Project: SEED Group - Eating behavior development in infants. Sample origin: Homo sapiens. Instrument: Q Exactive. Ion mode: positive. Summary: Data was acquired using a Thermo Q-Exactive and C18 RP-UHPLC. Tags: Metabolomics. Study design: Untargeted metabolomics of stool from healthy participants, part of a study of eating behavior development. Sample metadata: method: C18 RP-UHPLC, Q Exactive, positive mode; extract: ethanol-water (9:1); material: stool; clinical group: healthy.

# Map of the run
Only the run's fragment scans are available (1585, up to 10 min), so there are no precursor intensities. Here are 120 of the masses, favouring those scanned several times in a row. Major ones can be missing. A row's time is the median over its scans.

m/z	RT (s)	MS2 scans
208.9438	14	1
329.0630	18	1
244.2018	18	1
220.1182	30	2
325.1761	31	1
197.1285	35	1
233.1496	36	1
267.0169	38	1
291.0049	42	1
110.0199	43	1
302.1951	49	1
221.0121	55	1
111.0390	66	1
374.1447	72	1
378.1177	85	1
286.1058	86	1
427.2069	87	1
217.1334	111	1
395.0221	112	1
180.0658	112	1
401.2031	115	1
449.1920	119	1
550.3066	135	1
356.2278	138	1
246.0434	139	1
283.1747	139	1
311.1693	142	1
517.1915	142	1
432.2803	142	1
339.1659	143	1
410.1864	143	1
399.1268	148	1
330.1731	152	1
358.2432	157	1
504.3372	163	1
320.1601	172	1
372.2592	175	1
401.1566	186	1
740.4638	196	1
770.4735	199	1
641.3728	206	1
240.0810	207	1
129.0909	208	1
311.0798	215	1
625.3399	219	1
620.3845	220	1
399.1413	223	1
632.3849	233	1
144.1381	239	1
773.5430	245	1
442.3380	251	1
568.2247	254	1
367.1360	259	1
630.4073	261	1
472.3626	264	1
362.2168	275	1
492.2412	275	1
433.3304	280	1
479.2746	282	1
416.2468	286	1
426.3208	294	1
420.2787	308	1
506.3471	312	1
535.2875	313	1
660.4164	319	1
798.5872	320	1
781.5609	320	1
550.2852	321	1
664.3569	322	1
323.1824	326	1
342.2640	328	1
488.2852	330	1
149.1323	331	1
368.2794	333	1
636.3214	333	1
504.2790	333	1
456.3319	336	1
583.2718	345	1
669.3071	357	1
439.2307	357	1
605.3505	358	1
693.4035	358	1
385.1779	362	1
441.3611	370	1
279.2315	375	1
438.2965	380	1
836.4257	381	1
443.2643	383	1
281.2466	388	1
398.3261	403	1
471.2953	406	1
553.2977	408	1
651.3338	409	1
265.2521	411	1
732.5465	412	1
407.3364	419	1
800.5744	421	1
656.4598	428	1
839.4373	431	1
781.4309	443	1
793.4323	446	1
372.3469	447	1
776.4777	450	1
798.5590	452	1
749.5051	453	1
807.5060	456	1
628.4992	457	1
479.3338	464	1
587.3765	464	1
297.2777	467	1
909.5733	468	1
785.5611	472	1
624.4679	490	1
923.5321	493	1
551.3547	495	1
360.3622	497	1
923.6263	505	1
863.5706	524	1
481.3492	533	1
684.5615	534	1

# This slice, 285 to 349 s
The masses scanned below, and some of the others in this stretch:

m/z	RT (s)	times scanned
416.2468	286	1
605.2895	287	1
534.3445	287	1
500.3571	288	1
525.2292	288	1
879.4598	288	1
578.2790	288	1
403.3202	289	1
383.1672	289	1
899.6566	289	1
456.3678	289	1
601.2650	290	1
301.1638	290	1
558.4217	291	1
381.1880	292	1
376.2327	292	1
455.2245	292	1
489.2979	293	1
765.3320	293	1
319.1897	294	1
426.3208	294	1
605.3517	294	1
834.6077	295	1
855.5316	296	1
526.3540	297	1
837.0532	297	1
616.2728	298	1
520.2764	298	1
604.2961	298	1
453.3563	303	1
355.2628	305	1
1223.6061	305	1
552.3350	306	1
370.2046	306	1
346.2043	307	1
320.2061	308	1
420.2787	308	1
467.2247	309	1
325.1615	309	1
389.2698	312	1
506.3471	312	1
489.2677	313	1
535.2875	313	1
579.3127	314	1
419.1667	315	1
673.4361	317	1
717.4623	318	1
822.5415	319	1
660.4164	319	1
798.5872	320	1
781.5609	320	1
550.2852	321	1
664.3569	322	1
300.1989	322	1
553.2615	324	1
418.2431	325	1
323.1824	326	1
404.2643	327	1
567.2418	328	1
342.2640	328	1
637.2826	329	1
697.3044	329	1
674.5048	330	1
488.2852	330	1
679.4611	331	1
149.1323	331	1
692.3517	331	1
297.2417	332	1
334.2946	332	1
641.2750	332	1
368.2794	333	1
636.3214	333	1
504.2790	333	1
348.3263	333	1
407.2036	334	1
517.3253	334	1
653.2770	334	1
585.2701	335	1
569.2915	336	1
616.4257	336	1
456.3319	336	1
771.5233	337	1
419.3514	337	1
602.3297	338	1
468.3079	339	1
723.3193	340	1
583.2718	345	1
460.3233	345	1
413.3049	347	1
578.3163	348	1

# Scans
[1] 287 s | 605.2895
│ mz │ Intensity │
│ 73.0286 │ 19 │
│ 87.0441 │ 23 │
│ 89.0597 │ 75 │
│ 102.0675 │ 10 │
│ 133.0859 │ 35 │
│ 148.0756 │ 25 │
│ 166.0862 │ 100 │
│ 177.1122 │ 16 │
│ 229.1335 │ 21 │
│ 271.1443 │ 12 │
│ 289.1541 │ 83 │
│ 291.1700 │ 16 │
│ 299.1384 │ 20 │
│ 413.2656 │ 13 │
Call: Fragments with one fitting formula: 89.0597 C4H9O2+, 87.0441 C4H7O2+, 73.0286 C3H5O2+. Often a marker: 89.0597 (polyethylene glycol unit); isomers are possible. No confident formula. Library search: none.

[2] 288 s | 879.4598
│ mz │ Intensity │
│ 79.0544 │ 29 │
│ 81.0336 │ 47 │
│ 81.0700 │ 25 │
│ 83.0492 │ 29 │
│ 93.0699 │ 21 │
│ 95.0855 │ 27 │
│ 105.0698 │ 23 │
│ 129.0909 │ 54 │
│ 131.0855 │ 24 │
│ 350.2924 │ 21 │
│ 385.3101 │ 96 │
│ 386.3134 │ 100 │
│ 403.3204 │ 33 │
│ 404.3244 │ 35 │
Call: Fragments with one fitting formula: 131.0855 C10H11+, 129.0909 C7H13O2+, 105.0698 C8H9+, 95.0855 C7H11+, 93.0699 C7H9+, 83.0492 C5H7O+, 81.0700 C6H9+, 81.0336 C5H5O+, 79.0544 C6H7+. No confident formula. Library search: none.

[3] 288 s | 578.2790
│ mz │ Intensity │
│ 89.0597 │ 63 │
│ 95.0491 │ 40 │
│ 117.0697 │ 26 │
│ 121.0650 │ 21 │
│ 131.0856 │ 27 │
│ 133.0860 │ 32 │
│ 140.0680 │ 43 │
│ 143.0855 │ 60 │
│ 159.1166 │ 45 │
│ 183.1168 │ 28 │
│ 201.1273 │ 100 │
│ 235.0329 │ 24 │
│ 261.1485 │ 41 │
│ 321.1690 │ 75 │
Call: Composition C26H44NO13+; not identified further.
Peaks: 321.1690: C18H25O5+; 261.1485: C16H21O3+; 235.0329: C7H9NO8+•; 201.1273: C14H17O+; 183.1168: C14H15+; 159.1166: C12H15+; 143.0855: C11H11+; 131.0856: C10H11+; 121.0650: C8H9O+; 117.0697: C9H9+; 95.0491: C6H7O+; 89.0597: C4H9O2+

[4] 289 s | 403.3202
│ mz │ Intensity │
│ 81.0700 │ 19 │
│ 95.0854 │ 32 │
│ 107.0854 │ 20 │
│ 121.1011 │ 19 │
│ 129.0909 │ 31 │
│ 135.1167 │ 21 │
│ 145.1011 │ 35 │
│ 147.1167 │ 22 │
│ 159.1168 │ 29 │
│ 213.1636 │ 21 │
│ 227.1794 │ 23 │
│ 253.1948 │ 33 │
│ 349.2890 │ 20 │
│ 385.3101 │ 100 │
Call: Composition C26H43O3+; not identified further. Likely class: Steroids and steroid derivatives.
Peaks: 385.3101: C26H41O2+ (loss of H2O); 349.2890: C26H37+ (loss of 3 H2O); 227.1794: C17H23+; 213.1636: C16H21+; 159.1168: C12H15+; 147.1167: C11H15+; 145.1011: C11H13+; 135.1167: C10H15+; 129.0909: C7H13O2+; 121.1011: C9H13+; 107.0854: C8H11+; 95.0854: C7H11+; 81.0700: C6H9+

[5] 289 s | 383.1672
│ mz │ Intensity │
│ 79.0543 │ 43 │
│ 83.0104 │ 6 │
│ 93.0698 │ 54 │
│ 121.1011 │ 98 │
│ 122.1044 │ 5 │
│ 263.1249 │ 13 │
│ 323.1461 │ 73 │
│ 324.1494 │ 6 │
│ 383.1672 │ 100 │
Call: Likely formula C17H28O8 ([M+Na]+, ion C17H28NaO8+). Likely class: Carboxylic acids and derivatives.
Peaks: 383.1672: precursor; 323.1461: C15H24NaO6+ (loss of C2H4O2); 263.1249: C13H20NaO4+; 121.1011: C9H13+; 93.0698: C7H9+; 83.0104: C2H4NaO2+; 79.0543: C6H7+
Possible structures for C17H28O8 [M+Na]+ (probability): 4,6,8-triacetyloxynonan-2-yl acetate, CC(=O)OC(C)CC(CC(CC(C)OC(C)=O)OC(C)=O)OC(C)=O: 0.06; [(2R,3R,4R,5S)-3,4,5-triacetyloxynonan-2-yl] acetate, CCCCC(OC(C)=O)C(OC(C)=O)C(OC(C)=O)C(C)OC(C)=O: 0.04; something else: 0.90

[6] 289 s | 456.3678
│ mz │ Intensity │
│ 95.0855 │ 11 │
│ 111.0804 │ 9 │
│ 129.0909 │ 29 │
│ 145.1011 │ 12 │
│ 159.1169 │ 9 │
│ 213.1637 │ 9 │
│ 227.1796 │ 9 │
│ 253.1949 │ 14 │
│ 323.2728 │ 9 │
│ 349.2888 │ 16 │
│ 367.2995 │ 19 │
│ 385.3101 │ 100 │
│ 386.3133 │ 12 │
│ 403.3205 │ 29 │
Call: Tentatively CC(O)C(O)CCC(C)C1CCC2C3C(O)CC4CC(O)CCC4(C)C3CC(O)C12C or a related isomer (C26H46O5, [M+NH4]+). Likely class: Steroids and steroid derivatives.
Peaks: 403.3205: C26H43O3+ (loss of 2 H2O + NH3); 385.3101: C26H41O2+; 367.2995: C26H39O+; 323.2728: C24H35+; 227.1796: C17H23+; 213.1637: C16H21+; 159.1169: C12H15+; 145.1011: C11H13+; 129.0909: C7H13O2+; 111.0804: C7H11O+; 95.0855: C7H11+
Possible structures for C26H46O5 [M+NH4]+ (probability): CC(O)C(O)CCC(C)C1CCC2C3C(O)CC4CC(O)CCC4(C)C3CC(O)C12C: 0.22; CC(CCC(O)CCO)C1CCC2C3C(O)CC4CC(O)CCC4(C)C3CC(O)C12C: 0.13; something else: 0.65

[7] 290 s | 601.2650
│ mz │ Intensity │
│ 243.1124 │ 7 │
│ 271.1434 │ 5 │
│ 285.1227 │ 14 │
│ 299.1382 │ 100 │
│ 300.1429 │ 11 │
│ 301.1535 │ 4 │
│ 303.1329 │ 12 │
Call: Composition C33H37N4O7+; not identified further. Likely class: Tetrapyrroles and derivatives.
Peaks: 303.1329: C16H19N2O4+; 301.1535: C17H21N2O3+; 299.1382: C17H19N2O3+; 285.1227: C16H17N2O3+; 271.1434: C16H19N2O2+; 243.1124: C14H15N2O2+

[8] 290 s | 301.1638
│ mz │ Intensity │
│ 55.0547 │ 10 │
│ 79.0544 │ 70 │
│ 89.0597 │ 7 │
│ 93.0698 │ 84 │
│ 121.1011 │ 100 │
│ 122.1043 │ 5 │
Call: Likely formula C15H24O6 ([M+H]+, ion C15H25O6+).
Peaks: 121.1011: C9H13+; 93.0698: C7H9+; 89.0597: C4H9O2+; 79.0544: C6H7+; 55.0547: C4H7+

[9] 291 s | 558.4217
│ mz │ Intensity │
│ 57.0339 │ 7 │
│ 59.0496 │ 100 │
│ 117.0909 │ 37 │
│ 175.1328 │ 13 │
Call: [M+NH4]+ of C27H56O10: PPG (9), CC(O)COC(C)COC(C)COC(C)COC(C)COC(C)COC(C)COC(C)COC(C)CO. Likely class: Organooxygen compounds.
Peaks: 175.1328: C9H19O3+; 117.0909: C6H13O2+; 59.0496: C3H7O+; 57.0339: C3H5O+
Possible structures for C27H56O10 [M+NH4]+ (probability): PPG (9), CC(O)COC(C)COC(C)COC(C)COC(C)COC(C)COC(C)COC(C)COC(C)CO: 0.97; something else: 0.03

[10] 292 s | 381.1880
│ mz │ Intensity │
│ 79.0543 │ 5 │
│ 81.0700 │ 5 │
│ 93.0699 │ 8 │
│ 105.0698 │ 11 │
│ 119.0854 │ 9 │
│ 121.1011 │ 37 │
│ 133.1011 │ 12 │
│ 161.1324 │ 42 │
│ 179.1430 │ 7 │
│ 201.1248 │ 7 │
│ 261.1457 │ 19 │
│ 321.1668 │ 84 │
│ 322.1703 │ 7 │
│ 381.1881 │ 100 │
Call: Likely formula C18H30O7 ([M+Na]+, ion C18H30NaO7+).
Peaks: 381.1881: precursor; 321.1668: C16H26NaO5+ (loss of C2H4O2); 261.1457: C14H22NaO3+; 201.1248: C12H18NaO+; 179.1430: C12H19O+; 161.1324: C12H17+; 121.1011: C9H13+; 119.0854: C9H11+; 105.0698: C8H9+; 93.0699: C7H9+; 81.0700: C6H9+; 79.0543: C6H7+

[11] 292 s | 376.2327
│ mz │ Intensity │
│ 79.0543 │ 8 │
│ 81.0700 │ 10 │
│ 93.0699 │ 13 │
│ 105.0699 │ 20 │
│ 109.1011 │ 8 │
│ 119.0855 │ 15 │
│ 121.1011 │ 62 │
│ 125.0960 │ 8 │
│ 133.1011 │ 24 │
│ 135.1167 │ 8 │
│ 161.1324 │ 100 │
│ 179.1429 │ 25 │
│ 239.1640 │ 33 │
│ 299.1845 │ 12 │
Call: Comes out with scan 10, and the two masses fit one molecule, C18H30O7, as [M+Na]+ there and [M+NH4]+ here. So this ion is probably C18H34NO7+.
Peaks: 299.1845: C16H27O5+ (loss of C2H7NO2); 239.1640: C14H23O3+; 179.1429: C12H19O+; 161.1324: C12H17+; 135.1167: C10H15+; 125.0960: C8H13O+; 121.1011: C9H13+; 119.0855: C9H11+; 109.1011: C8H13+; 105.0699: C8H9+; 93.0699: C7H9+; 81.0700: C6H9+; 79.0543: C6H7+

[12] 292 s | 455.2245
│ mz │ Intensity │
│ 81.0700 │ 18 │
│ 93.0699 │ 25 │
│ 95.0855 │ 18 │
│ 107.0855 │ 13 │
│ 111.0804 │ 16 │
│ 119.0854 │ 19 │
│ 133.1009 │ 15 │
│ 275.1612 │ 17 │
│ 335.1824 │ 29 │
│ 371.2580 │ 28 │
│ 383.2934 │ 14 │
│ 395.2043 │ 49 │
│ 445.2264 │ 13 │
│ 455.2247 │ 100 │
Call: Likely formula C21H36O9 ([M+Na]+, ion C21H36NaO9+).
Peaks: 455.2247: precursor; 395.2043: C19H32NaO7+ (loss of C2H4O2); 335.1824: C17H28NaO5+; 275.1612: C15H24NaO3+; 119.0854: C9H11+; 111.0804: C7H11O+; 107.0855: C8H11+; 95.0855: C7H11+; 93.0699: C7H9+; 81.0700: C6H9+

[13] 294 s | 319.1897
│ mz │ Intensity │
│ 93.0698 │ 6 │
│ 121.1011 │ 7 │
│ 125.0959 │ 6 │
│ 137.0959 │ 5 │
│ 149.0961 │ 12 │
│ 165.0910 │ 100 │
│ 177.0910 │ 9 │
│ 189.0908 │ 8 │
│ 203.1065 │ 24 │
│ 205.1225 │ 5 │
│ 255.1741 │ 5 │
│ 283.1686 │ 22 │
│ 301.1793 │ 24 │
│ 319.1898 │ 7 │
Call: Composition C19H27O4+; not identified further.
Peaks: 319.1898: precursor; 301.1793: C19H25O3+ (loss of H2O); 283.1686: C19H23O2+ (loss of 2 H2O); 255.1741: C18H23O+ (loss of CH2O2 + H2O); 205.1225: C13H17O2+; 203.1065: C13H15O2+; 189.0908: C12H13O2+; 177.0910: C11H13O2+; 165.0910: C10H13O2+; 149.0961: C10H13O+; 137.0959: C9H13O+; 125.0959: C8H13O+; 121.1011: C9H13+; 93.0698: C7H9+

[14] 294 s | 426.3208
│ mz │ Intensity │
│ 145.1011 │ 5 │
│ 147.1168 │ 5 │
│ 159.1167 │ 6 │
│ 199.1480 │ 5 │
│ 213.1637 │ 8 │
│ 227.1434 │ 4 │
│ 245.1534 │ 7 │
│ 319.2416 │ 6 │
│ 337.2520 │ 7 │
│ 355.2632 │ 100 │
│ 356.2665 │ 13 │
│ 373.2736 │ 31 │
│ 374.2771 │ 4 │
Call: cholic acid, C24H40O5, [M+NH4]+, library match (level 2). SMILES CC(CCC(=O)O)C1CCC2C3C(O)CC4CC(O)CCC4(C)C3CC(O)C12C Isomers are not excluded. (Steroids and steroid derivatives).
Peaks: 373.2736: C24H37O3+ (loss of 2 H2O + NH3); 355.2632: C24H35O2+; 337.2520: C24H33O+; 227.1434: C16H19O+; 213.1637: C16H21+; 199.1480: C15H19+; 159.1167: C12H15+; 147.1168: C11H15+; 145.1011: C11H13+

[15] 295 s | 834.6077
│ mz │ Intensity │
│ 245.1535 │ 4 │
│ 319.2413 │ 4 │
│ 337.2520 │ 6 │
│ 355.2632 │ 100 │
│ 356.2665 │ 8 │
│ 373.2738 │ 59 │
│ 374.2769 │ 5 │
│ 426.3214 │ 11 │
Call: Comes out with scan 14, and together they fit one molecule, C24H40O5, as [M+NH4]+ there and [2M+NH4]+ here. So this ion is probably C48H84NO10+.
Peaks: 426.3214: C24H44NO5+; 373.2738: C24H37O3+; 355.2632: C24H35O2+; 337.2520: C24H33O+; 319.2413: C24H31+; 245.1535: C16H21O2+

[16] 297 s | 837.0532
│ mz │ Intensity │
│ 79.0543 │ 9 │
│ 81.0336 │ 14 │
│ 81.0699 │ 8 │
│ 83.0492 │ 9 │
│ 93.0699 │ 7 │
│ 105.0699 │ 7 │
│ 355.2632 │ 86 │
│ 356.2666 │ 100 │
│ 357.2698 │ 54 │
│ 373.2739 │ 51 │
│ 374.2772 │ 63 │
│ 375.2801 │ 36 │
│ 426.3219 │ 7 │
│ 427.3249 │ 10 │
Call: Fragments with one fitting formula: 105.0699 C8H9+, 93.0699 C7H9+, 83.0492 C5H7O+, 81.0699 C6H9+, 81.0336 C5H5O+, 79.0543 C6H7+. No confident formula. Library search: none.

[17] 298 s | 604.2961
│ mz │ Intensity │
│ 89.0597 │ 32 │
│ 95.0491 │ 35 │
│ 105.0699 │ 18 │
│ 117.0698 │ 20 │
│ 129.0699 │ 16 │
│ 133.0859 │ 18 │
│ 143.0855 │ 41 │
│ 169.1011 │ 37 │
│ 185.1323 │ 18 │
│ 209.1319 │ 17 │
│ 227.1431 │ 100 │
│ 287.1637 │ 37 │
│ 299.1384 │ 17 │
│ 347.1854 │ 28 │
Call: Likely formula C28H42O13 ([M+NH4]+, ion C28H46NO13+).
Peaks: 347.1854: C20H27O5+; 287.1637: C18H23O3+; 227.1431: C16H19O+; 209.1319: C16H17+; 185.1323: C14H17+; 169.1011: C13H13+; 143.0855: C11H11+; 129.0699: C10H9+; 117.0698: C9H9+; 105.0699: C8H9+; 95.0491: C6H7O+; 89.0597: C4H9O2+

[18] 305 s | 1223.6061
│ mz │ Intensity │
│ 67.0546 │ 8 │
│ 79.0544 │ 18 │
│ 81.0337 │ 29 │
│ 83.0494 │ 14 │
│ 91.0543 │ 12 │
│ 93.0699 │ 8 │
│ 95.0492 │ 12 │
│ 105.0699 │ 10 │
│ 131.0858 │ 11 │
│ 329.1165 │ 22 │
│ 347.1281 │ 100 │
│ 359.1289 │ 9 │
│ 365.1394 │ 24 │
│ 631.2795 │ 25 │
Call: Best ion formula, uncertain: C58H95O27+.
Peaks: 365.1394: C22H21O5+; 359.1289: C23H19O4+; 347.1281: C22H19O4+; 329.1165: C22H17O3+; 131.0858: C10H11+; 105.0699: C8H9+; 95.0492: C6H7O+; 93.0699: C7H9+; 91.0543: C7H7+; 83.0494: C5H7O+; 81.0337: C5H5O+; 79.0544: C6H7+; 67.0546: C5H7+

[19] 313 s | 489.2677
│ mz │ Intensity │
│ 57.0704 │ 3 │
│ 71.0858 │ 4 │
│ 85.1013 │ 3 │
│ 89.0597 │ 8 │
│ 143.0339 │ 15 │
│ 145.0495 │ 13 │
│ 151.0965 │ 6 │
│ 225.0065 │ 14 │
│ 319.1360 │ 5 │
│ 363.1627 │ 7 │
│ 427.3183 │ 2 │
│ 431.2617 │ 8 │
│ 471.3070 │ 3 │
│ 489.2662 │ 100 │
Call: Likely formula C22H42O10 ([M+Na]+, ion C22H42NaO10+).
Peaks: 489.2662: precursor; 363.1627: C14H28NaO9+; 319.1360: C12H24NaO8+; 151.0965: C6H15O4+; 145.0495: C6H9O4+; 143.0339: C6H7O4+; 89.0597: C4H9O2+; 85.1013: C6H13+; 71.0858: C5H11+; 57.0704: C4H9+
Possible structures for C22H42O10 [M+Na]+ (probability): CCCCCCCC(=O)OCCOCCOCCOCCOCCOCCOCC(=O)O: 0.11; CCCCC(CC)C(=O)OCCOCCOCCOCCOCCOCCOCC(=O)O: 0.10; something else: 0.79

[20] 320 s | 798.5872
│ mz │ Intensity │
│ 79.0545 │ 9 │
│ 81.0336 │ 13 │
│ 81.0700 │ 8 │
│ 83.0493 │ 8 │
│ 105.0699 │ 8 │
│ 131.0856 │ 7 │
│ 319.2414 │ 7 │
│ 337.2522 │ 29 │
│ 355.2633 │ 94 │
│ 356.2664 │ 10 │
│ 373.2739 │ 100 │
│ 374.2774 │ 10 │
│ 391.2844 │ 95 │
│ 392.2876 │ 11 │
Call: Composition C48H80NO8+; not identified further. This ion alone may not settle the call.
Peaks: 391.2844: C24H39O4+; 373.2739: C24H37O3+; 355.2633: C24H35O2+; 337.2522: C24H33O+; 319.2414: C24H31+; 131.0856: C10H11+; 105.0699: C8H9+; 83.0493: C5H7O+; 81.0700: C6H9+; 81.0336: C5H5O+; 79.0545: C6H7+

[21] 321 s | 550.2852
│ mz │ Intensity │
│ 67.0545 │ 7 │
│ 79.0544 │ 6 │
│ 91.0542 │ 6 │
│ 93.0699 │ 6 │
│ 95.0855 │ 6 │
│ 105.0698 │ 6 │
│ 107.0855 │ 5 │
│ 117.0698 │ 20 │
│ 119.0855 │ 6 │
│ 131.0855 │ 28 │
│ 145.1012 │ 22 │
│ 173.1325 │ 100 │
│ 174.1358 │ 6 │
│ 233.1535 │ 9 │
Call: Likely formula C25H40O12 ([M+NH4]+, ion C25H44NO12+).
Peaks: 233.1535: C15H21O2+; 173.1325: C13H17+; 145.1012: C11H13+; 131.0855: C10H11+; 119.0855: C9H11+; 117.0698: C9H9+; 107.0855: C8H11+; 105.0698: C8H9+; 95.0855: C7H11+; 93.0699: C7H9+; 91.0542: C7H7+; 79.0544: C6H7+; 67.0545: C5H7+

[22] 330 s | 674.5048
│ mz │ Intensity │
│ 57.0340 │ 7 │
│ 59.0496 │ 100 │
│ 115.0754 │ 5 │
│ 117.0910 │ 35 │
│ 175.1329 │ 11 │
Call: [M+NH4]+ of C33H68O12: PPG (11), CC(O)COC(C)COC(C)COC(C)COC(C)COC(C)COC(C)COC(C)COC(C)COC(C)COC(C)CO. Likely class: Organooxygen compounds.
Peaks: 175.1329: C9H19O3+; 117.0910: C6H13O2+; 115.0754: C6H11O2+; 59.0496: C3H7O+; 57.0340: C3H5O+
Possible structures for C33H68O12 [M+NH4]+ (probability): PPG (11), CC(O)COC(C)COC(C)COC(C)COC(C)COC(C)COC(C)COC(C)COC(C)COC(C)COC(C)CO: 0.94; something else: 0.06

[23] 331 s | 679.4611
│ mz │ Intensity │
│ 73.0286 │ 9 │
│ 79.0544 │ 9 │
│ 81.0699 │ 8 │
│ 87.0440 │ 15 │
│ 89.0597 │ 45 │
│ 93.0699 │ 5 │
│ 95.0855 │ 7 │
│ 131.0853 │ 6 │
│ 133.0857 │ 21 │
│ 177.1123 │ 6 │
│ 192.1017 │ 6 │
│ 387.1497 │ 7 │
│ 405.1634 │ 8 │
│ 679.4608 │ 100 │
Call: Appears at about the same time as scan 22, and together they fit one molecule, C33H68O12, as [M+NH4]+ there and [M+Na]+ here. Tentatively PPG (11), CC(O)COC(C)COC(C)COC(C)COC(C)COC(C)COC(C)COC(C)COC(C)COC(C)COC(C)CO (C33H68O12, [M+Na]+). This ion alone may not settle the call.
Peaks: 679.4608: precursor; 177.1123: C8H17O4+; 131.0853: C10H11+; 95.0855: C7H11+; 93.0699: C7H9+; 89.0597: C4H9O2+; 87.0440: C4H7O2+; 81.0699: C6H9+; 79.0544: C6H7+; 73.0286: C3H5O2+

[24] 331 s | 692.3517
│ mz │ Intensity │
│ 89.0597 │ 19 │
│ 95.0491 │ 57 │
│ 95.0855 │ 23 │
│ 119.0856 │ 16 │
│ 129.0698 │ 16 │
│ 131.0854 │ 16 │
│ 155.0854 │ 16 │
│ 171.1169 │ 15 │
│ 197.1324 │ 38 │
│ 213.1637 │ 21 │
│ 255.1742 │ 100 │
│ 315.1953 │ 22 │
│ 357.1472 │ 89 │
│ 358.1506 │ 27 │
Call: Fragments with one fitting formula: 171.1169 C13H15+, 155.0854 C12H11+, 131.0854 C10H11+, 129.0698 C10H9+, 119.0856 C9H11+, 95.0855 C7H11+, 95.0491 C6H7O+, 89.0597 C4H9O2+. Often a marker: 89.0597 (polyethylene glycol unit); isomers are possible. No confident formula. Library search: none.

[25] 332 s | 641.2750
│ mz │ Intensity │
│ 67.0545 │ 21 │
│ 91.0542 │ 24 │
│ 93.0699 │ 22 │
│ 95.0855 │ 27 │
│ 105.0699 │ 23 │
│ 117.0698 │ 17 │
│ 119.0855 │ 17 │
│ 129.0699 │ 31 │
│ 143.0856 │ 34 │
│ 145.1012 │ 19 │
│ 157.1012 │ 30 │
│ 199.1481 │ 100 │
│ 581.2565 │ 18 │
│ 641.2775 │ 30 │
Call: Mass differences fit C2H4O2 to 581.2565. Fragments with one fitting formula: 157.1012 C12H13+, 145.1012 C11H13+, 143.0856 C11H11+, 129.0699 C10H9+, 119.0855 C9H11+, 117.0698 C9H9+, 105.0699 C8H9+, 95.0855 C7H11+, 93.0699 C7H9+, 91.0542 C7H7+, 67.0545 C5H7+. Often a marker: 91.0542 (benzyl or tropylium); isomers are possible. Ranked ion formulas (unconfirmed): C26H45N2O16+ 0.49; C38H41O9+ 0.41. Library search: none.

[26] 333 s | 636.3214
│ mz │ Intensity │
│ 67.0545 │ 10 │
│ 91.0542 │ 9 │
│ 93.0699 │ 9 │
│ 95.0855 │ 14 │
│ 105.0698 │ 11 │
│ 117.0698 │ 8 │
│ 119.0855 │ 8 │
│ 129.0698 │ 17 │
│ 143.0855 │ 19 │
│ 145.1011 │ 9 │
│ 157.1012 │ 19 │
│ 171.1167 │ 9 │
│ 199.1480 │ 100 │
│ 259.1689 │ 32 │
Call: Ranked ion formulas (unconfirmed): C29H50NO14+ 0.69. The first would be C29H46O14 as [M+NH4]+. Assuming C29H50NO14+: assigned product ions: 259.1689 C17H23O2+, 199.1480 C15H19+, 171.1167 C13H15+, 157.1012 C12H13+, 145.1011 C11H13+, 143.0855 C11H11+, 129.0698 C10H9+, 119.0855 C9H11+, 117.0698 C9H9+, 105.0698 C8H9+, 95.0855 C7H11+, 93.0699 C7H9+, 91.0542 C7H7+, 67.0545 C5H7+. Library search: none.

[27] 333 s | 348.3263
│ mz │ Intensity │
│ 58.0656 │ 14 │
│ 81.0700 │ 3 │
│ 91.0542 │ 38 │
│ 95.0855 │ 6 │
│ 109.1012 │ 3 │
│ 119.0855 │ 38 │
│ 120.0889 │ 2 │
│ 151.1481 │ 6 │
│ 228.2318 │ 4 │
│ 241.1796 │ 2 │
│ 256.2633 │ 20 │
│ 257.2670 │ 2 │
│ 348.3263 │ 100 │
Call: Composition C23H42NO+; not identified further. Likely class: Benzene and substituted derivatives.
Peaks: 348.3263: precursor; 256.2633: C16H34NO+ (loss of C7H8); 228.2318: C14H30NO+; 151.1481: C11H19+; 119.0855: C9H11+; 109.1012: C8H13+; 95.0855: C7H11+; 91.0542: C7H7+; 81.0700: C6H9+; 58.0656: C3H8N+

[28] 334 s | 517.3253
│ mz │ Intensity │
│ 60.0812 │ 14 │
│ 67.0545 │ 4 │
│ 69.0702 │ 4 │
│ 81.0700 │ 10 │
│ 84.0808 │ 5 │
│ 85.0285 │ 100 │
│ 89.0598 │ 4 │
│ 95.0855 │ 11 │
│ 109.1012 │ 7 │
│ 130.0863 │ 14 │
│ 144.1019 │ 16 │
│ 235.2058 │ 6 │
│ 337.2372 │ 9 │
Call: Fragments with one fitting formula: 144.1019 C7H14NO2+, 130.0863 C6H12NO2+, 109.1012 C8H13+, 95.0855 C7H11+, 85.0285 C4H5O2+, 81.0700 C6H9+, 60.0812 C3H10N+. Often a marker: 85.0285 (the acylcarnitine marker); isomers are possible. Ranked ion formulas (unconfirmed): C29H45N2O6+ 0.21. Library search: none.

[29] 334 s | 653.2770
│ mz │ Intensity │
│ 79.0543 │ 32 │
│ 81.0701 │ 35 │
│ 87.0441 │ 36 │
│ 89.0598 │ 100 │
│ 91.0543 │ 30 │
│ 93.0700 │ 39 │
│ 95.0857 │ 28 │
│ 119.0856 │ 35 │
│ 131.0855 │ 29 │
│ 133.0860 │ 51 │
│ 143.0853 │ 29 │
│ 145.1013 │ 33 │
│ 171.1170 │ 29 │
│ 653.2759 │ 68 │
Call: Fragments with one fitting formula: 171.1170 C13H15+, 145.1013 C11H13+, 143.0853 C11H11+, 131.0855 C10H11+, 119.0856 C9H11+, 95.0857 C7H11+, 93.0700 C7H9+, 91.0543 C7H7+, 89.0598 C4H9O2+, 87.0441 C4H7O2+, 81.0701 C6H9+, 79.0543 C6H7+. Often a marker: 91.0543 (benzyl or tropylium), 89.0598 (polyethylene glycol unit); isomers are possible. Ranked ion formulas (unconfirmed): C27H45N2O16+ 0.24; C25H50O17P+ 0.21; C32H45O14+ 0.16. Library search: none.

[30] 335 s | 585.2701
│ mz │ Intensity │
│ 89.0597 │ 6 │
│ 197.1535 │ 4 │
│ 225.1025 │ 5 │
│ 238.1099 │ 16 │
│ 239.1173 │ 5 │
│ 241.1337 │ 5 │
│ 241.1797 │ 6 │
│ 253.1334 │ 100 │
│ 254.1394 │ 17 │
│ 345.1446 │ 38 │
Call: Likely formula C33H36N4O6 ([M+H]+, ion C33H37N4O6+). Likely class: Tetrapyrroles and derivatives.
Peaks: 345.1446: C18H21N2O5+; 253.1334: C16H17N2O+; 241.1797: C14H25O3+; 241.1337: C15H17N2O+; 239.1173: C15H15N2O+; 238.1099: C15H14N2O+•; 225.1025: C14H13N2O+; 197.1535: C12H21O2+
Possible structures for C33H36N4O6 [M+H]+ (probability): C=CC1=C(C)C(=Cc2[nH]c(Cc3[nH]c(C=C4NC(=O)C(C)=C4CCC(=O)O)c(CCC(=O)O)c3C)c(C)c2C=C)NC1=O: 0.07; C=CC1=C(C)C(=O)NC1=Cc1[nH]c(Cc2[nH]c(C=C3NC(=O)C(C)=C3CCC(=O)O)c(CCC(=O)O)c2C)c(C)c1C=C: 0.06; C=CC1=C(C)C(=O)NC1=Cc1[nH]c(Cc2[nH]c(C=C3NC(=O)C(C)=C3CCC(=O)O)c(CCC(=O)O)c2C)c(C=C)c1C: 0.05; something else: 0.82

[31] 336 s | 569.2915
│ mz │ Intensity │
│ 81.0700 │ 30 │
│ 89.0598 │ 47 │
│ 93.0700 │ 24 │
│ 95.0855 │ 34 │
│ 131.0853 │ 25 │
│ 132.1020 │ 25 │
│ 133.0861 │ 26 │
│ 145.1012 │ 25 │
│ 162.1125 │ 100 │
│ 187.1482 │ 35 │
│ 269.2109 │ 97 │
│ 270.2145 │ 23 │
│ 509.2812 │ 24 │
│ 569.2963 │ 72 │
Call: Fragments with one fitting formula: 162.1125 C7H16NO3+, 145.1012 C11H13+, 132.1020 C6H14NO2+, 131.0853 C10H11+, 95.0855 C7H11+, 93.0700 C7H9+, 89.0598 C4H9O2+, 81.0700 C6H9+. Often a marker: 89.0598 (polyethylene glycol unit); isomers are possible. No confident formula. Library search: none.

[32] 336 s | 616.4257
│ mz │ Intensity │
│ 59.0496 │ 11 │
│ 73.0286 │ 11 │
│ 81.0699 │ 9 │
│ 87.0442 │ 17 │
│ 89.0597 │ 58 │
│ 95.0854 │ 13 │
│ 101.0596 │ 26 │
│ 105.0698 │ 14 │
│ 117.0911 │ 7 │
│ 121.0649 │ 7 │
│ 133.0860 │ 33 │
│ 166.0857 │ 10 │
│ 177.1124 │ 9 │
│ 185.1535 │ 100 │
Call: Tentatively CCCCCCCCC(=O)OCCOCCOCCOCCOCCOCCOCCOCCOCCOCCO (C29H58O12, [M+NH4]+). Likely class: Fatty Acyls.
Peaks: 185.1535: C11H21O2+; 177.1124: C8H17O4+; 166.0857: C9H12NO2+; 121.0649: C8H9O+; 117.0911: C6H13O2+; 105.0698: C8H9+; 101.0596: C5H9O2+; 95.0854: C7H11+; 89.0597: C4H9O2+; 87.0442: C4H7O2+; 81.0699: C6H9+; 73.0286: C3H5O2+; 59.0496: C3H7O+
Possible structures for C29H58O12 [M+NH4]+ (probability): CCCCCCCCC(=O)OCCOCCOCCOCCOCCOCCOCCOCCOCCOCCO: 0.56; something else: 0.44

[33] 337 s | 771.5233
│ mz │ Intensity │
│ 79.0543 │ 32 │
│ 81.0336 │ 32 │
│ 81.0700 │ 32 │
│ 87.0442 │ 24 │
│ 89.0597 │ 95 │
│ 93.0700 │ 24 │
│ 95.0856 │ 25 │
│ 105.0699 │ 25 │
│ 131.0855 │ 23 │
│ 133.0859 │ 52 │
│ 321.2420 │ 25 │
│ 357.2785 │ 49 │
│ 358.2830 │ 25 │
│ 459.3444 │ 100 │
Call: Fragments with one fitting formula: 131.0855 C10H11+, 105.0699 C8H9+, 95.0856 C7H11+, 93.0700 C7H9+, 89.0597 C4H9O2+, 87.0442 C4H7O2+, 81.0700 C6H9+, 81.0336 C5H5O+, 79.0543 C6H7+. Often a marker: 89.0597 (polyethylene glycol unit); isomers are possible. No confident formula. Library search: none.

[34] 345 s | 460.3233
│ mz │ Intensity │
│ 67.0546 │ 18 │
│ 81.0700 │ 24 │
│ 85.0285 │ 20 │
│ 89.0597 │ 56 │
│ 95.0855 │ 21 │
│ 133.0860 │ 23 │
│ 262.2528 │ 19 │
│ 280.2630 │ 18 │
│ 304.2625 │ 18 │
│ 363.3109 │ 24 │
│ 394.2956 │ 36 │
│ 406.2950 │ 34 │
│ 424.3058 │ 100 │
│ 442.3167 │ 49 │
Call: Composition C24H46NO7+; not identified further.
Peaks: 442.3167: C24H44NO6+ (loss of H2O); 424.3058: C24H42NO5+ (loss of 2 H2O); 406.2950: C24H40NO4+ (loss of 3 H2O); 394.2956: C23H40NO4+; 363.3109: C20H43O5+ (loss of C4H3NO2); 280.2630: C18H34NO+; 262.2528: C18H32N+; 95.0855: C7H11+; 85.0285: C4H5O2+; 81.0700: C6H9+; 67.0546: C5H7+

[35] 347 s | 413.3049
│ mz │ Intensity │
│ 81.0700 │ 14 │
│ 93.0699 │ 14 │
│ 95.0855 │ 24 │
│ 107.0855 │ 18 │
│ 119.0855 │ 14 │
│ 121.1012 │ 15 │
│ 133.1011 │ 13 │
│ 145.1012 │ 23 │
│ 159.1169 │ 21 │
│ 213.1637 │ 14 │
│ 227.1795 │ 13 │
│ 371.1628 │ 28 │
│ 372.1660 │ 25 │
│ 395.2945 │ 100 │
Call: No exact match. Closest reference: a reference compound, CC(CCCC(CO)C(=O)O)C1CCC2C3C(O)CC4CC(O)CCC4(C)C3CC(O)C12C ([M+H-2H2O]+ 431.3156), shifted by -18.0106 (-H2O). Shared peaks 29, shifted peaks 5. That gives C27H41O3+. The scaffold is a hypothesis.
Peaks: 395.2945: C27H39O2+ (loss of H2O); 227.1795: C17H23+; 213.1637: C16H21+; 159.1169: C12H15+; 145.1012: C11H13+; 121.1012: C9H13+; 119.0855: C9H11+; 107.0855: C8H11+; 95.0855: C7H11+

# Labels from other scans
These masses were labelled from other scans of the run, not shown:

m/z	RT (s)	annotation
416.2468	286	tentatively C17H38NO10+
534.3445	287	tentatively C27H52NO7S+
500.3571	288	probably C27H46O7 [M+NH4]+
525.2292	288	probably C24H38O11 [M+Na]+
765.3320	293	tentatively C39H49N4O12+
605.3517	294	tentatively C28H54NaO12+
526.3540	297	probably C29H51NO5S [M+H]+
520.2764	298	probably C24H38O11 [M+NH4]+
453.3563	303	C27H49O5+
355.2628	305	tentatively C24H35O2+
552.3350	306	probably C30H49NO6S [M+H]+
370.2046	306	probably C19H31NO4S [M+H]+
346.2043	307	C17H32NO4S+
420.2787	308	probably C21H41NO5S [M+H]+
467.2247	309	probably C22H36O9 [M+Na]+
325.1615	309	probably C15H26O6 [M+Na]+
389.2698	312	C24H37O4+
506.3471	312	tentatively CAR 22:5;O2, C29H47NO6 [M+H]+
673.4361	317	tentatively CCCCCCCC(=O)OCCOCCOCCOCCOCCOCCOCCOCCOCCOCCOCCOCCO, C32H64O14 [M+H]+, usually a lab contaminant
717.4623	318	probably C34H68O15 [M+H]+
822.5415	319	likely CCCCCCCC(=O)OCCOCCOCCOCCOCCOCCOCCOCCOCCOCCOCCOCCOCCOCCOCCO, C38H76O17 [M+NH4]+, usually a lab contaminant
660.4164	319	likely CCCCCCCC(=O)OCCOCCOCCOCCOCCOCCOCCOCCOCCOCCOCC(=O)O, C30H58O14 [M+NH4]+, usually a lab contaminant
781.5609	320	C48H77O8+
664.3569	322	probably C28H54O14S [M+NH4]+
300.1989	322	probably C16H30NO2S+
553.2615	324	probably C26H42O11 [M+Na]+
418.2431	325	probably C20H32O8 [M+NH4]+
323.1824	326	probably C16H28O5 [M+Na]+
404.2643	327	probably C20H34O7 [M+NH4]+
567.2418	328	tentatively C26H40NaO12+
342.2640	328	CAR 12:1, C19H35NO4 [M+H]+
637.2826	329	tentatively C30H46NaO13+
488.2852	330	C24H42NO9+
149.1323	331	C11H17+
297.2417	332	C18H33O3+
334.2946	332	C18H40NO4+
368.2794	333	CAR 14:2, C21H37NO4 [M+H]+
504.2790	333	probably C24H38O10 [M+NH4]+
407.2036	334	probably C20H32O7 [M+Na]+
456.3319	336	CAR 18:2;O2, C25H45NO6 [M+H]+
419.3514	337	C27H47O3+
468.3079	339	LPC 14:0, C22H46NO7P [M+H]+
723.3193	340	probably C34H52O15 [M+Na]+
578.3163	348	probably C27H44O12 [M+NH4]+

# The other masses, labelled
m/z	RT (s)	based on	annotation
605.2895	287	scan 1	not assigned
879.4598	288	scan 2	not assigned
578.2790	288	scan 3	C26H44NO13+
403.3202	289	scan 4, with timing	probably [M+H-2H2O]+ of the molecule that gives 456.3678 (C26H46O5)
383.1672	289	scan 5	probably C17H28O8 [M+Na]+
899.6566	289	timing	probably [2M+Na]+ of the molecule that gives 456.3678 (C26H46O5)
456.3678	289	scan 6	tentatively CC(O)C(O)CCC(C)C1CCC2C3C(O)CC4CC(O)CCC4(C)C3CC(O)C12C or an isomer, C26H46O5 [M+NH4]+
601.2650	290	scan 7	C33H37N4O7+
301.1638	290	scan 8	probably C15H24O6 [M+H]+
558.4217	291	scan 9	PPG (9), C27H56O10 [M+NH4]+, usually a lab contaminant
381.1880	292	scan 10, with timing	probably [M+Na]+ of the molecule that gives 376.2327 (C18H30O7)
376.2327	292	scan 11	probably C18H30O7 [M+NH4]+
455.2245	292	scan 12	probably C21H36O9 [M+Na]+
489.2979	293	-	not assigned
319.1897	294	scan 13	C19H27O4+
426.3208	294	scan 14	putatively cholic acid, C24H40O5 [M+NH4]+
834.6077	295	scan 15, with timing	probably [2M+NH4]+ of the molecule that gives 426.3208 (putatively cholic acid)
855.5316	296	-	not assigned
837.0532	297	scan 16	not assigned
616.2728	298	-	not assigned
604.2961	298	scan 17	probably C28H42O13 [M+NH4]+
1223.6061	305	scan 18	tentatively C58H95O27+
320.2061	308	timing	probably [M+NH4]+ of the molecule that gives 325.1615 (C15H26O6)
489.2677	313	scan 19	probably C22H42O10 [M+Na]+, in a PEG-type series, so probably a contaminant
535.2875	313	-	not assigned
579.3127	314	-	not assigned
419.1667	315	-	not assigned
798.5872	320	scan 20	probably C48H80NO8+
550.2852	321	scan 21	probably C25H40O12 [M+NH4]+
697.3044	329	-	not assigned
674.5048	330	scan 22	PPG (11), C33H68O12 [M+NH4]+, usually a lab contaminant
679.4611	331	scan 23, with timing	probably [M+Na]+ of the molecule that gives 674.5048 (PPG (11)), usually a lab contaminant
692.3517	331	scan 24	not assigned
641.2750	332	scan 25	not assigned
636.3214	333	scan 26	not assigned
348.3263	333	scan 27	C23H42NO+
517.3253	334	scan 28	not assigned
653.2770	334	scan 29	not assigned
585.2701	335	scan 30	probably C33H36N4O6 [M+H]+
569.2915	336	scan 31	not assigned
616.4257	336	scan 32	tentatively CCCCCCCCC(=O)OCCOCCOCCOCCOCCOCCOCCOCCOCCOCCO, C29H58O12 [M+NH4]+, usually a lab contaminant
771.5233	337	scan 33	not assigned
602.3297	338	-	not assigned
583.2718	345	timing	probably [M+Na]+ of the molecule that gives 578.3163 (C27H44O12)
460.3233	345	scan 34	C24H46NO7+
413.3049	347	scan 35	C27H41O3+

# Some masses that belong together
- At 289 s, 3 masses probably come from one molecule, tentatively CC(O)C(O)CCC(C)C1CCC2C3C(O)CC4CC(O)CCC4(C)C3CC(O)C12C or an isomer (C26H46O5): 456.3678 [M+NH4]+, 403.3202 [M+H-2H2O]+ and 899.6566 [2M+Na]+.
- At 292 s, 2 masses probably come from one molecule, C18H30O7: 376.2327 [M+NH4]+ and 381.1880 [M+Na]+.
- At 294 s, 2 masses probably come from one molecule, putatively cholic acid (C24H40O5): 426.3208 [M+NH4]+ and 834.6077 [2M+NH4]+.
- At 309 s, 2 masses probably come from one molecule, C15H26O6: 325.1615 [M+Na]+ and 320.2061 [M+NH4]+.
- At 330 s, 2 masses probably come from one molecule, PPG (11) (C33H68O12), usually a lab contaminant: 674.5048 [M+NH4]+ and 679.4611 [M+Na]+.
- At 348 s, 2 masses probably come from one molecule, C27H44O12: 578.3163 [M+NH4]+ and 583.2718 [M+Na]+.